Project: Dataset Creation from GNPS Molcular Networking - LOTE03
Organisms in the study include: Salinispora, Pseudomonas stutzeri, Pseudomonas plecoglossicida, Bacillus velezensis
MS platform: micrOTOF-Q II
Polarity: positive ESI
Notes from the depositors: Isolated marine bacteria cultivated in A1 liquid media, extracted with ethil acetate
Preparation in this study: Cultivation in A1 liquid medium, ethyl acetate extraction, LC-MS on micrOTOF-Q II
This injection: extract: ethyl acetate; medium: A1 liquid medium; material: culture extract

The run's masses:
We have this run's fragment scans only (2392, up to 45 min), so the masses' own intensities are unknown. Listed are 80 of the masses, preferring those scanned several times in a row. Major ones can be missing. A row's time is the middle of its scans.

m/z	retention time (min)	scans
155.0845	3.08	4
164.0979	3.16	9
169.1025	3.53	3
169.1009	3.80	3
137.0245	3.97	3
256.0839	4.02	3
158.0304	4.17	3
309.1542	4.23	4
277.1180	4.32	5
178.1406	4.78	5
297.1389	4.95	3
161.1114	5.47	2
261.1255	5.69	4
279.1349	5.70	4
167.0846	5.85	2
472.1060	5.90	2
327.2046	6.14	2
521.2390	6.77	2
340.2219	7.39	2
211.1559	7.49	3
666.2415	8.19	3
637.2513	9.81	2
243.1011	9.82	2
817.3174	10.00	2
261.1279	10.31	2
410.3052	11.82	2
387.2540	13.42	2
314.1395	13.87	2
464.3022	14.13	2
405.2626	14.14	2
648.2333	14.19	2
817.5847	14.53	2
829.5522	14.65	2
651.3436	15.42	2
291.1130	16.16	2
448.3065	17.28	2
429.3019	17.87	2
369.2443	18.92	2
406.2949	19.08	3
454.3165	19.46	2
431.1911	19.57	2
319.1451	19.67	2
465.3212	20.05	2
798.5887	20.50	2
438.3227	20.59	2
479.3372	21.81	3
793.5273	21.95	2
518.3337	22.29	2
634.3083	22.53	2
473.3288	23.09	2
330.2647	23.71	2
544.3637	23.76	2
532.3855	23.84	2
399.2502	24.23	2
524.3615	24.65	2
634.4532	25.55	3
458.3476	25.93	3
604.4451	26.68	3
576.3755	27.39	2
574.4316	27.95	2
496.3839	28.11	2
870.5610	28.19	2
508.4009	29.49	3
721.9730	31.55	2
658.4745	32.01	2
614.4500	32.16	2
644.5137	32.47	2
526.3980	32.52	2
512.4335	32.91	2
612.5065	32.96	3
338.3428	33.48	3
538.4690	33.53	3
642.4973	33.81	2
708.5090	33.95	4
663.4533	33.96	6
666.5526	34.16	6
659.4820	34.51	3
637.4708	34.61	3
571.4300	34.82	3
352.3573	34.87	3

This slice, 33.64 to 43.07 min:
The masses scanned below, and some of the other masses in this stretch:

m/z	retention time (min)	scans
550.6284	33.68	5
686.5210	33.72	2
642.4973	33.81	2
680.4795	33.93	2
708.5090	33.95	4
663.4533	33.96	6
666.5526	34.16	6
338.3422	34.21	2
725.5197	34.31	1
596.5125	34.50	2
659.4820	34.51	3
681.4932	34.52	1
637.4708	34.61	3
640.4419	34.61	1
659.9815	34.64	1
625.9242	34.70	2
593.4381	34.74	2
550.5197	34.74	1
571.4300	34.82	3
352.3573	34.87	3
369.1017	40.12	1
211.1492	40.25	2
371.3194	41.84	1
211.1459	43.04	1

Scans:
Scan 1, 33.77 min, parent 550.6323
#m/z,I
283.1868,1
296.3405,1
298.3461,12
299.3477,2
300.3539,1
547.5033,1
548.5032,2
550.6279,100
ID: Tentative formulas, best first: C38H80N+ 0.24. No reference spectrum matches.

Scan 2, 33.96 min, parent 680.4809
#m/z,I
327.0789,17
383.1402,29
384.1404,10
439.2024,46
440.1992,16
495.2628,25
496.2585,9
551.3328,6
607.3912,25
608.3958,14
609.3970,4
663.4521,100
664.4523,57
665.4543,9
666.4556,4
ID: The ion is C42H67NO4P+. Likely class: Organic phosphoric acids and derivatives.
Peak assignments: 383.1402 = C22H24O4P+ | 439.2024 = C26H32O4P+ | 440.1992 = C25H31NO4P+ | 496.2585 = C29H39NO4P+ | 551.3328 = C34H48O4P+ | 607.3912 = C38H56O4P+ loss of C4H11N | 608.3958 = C38H57O4P+• | 663.4521 = C42H64O4P+ loss of NH3 | 664.4523 = C41H63NO4P+ loss of CH4

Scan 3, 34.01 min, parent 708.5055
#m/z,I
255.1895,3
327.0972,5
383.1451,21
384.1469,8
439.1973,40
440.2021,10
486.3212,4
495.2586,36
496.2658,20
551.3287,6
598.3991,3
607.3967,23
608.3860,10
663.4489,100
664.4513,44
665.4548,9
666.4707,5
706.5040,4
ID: Losses from the precursor: C2H7N to 663.4489. Tentative formulas, best first: C40H70NO9+ 0.51. The first would be C40H69NO9 as [M+H]+. Assuming C40H70NO9+: assigned ions: 663.4489 C38H63O9+, 495.2586 C26H39O9+, 439.1973 C22H31O9+. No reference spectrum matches.

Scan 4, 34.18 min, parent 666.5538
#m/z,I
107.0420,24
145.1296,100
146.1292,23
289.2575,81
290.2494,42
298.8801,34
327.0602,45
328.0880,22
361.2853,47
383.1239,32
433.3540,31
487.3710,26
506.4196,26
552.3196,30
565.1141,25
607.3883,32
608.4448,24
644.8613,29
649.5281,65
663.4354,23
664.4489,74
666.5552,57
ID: Losses from the precursor: NH3 to 649.5281. Small ions: 146.1292 C6H16N3O+. No confident formula. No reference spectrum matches.

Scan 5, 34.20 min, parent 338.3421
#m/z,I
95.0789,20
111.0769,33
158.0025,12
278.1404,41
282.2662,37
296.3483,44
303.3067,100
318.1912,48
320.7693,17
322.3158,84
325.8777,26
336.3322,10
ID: Ion formula probably C22H44NO+. Much of the strong signal is not assigned to this ion.

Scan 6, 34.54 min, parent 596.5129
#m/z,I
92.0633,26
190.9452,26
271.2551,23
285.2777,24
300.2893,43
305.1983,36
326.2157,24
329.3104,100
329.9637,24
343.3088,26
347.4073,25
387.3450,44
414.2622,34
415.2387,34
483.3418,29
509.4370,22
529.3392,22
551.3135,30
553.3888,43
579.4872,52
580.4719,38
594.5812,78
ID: Losses from the precursor: NH3 to 579.4872. No confident formula. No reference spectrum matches.

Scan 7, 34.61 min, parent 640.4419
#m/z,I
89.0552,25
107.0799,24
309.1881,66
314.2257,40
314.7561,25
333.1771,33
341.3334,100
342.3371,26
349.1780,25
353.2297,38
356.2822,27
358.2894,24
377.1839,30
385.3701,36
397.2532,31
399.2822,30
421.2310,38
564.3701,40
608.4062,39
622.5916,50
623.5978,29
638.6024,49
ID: Ion formula probably C35H62NO9+.

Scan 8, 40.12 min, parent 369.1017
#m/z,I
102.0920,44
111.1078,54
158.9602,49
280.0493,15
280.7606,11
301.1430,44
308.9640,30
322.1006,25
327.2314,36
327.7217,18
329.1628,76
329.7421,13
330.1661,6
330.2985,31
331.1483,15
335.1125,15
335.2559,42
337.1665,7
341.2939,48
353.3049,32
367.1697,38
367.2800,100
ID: Losses from the precursor: H2S to 335.1125. Small ions: 102.0920 C5H12NO+. No confident formula. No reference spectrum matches.

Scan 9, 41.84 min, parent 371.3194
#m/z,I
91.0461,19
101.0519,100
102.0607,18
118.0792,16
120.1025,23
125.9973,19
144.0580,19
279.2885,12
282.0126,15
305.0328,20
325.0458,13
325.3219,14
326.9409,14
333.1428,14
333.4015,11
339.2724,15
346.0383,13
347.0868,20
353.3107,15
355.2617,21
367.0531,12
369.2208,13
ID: Small ions: 120.1025 C5H14NO2+. No confident formula. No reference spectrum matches.

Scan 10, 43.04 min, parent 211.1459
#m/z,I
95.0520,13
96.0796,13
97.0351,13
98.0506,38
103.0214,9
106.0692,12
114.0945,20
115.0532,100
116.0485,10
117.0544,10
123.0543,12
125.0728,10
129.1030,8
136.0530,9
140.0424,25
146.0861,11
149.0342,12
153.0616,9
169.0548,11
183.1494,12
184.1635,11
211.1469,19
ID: Small ions: 129.1030 C6H13N2O+. No confident formula. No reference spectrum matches.

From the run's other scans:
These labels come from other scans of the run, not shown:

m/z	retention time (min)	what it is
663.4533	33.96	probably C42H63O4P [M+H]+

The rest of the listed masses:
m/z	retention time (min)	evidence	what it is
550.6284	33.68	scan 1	unassigned
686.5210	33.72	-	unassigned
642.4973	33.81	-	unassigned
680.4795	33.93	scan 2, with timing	probably [M+NH4]+ of the molecule that gives 663.4533 (C42H63O4P)
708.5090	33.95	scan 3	unassigned
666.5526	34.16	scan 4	unassigned
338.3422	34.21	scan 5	tentatively C22H44NO+ (the spectrum may be mixed)
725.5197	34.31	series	likely an ethoxylated polymer, one of a series with steps of C2H4O
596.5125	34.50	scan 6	unassigned
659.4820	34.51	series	likely an ethoxylated polymer, one of a series with steps of C2H4O
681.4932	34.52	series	likely an ethoxylated polymer, one of a series with steps of C2H4O
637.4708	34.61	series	likely an ethoxylated polymer, one of a series with steps of C2H4O
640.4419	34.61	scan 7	tentatively C35H62NO9+
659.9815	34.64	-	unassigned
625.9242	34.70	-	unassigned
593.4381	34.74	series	likely an ethoxylated polymer, one of a series with steps of C2H4O
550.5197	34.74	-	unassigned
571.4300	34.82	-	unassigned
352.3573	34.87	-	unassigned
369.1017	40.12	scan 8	unassigned
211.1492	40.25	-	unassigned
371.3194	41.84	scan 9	unassigned
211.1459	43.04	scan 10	unassigned

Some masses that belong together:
- At 33.96 min, 2 masses probably come from one molecule, C42H63O4P: 663.4533 [M+H]+ and 680.4795 [M+NH4]+.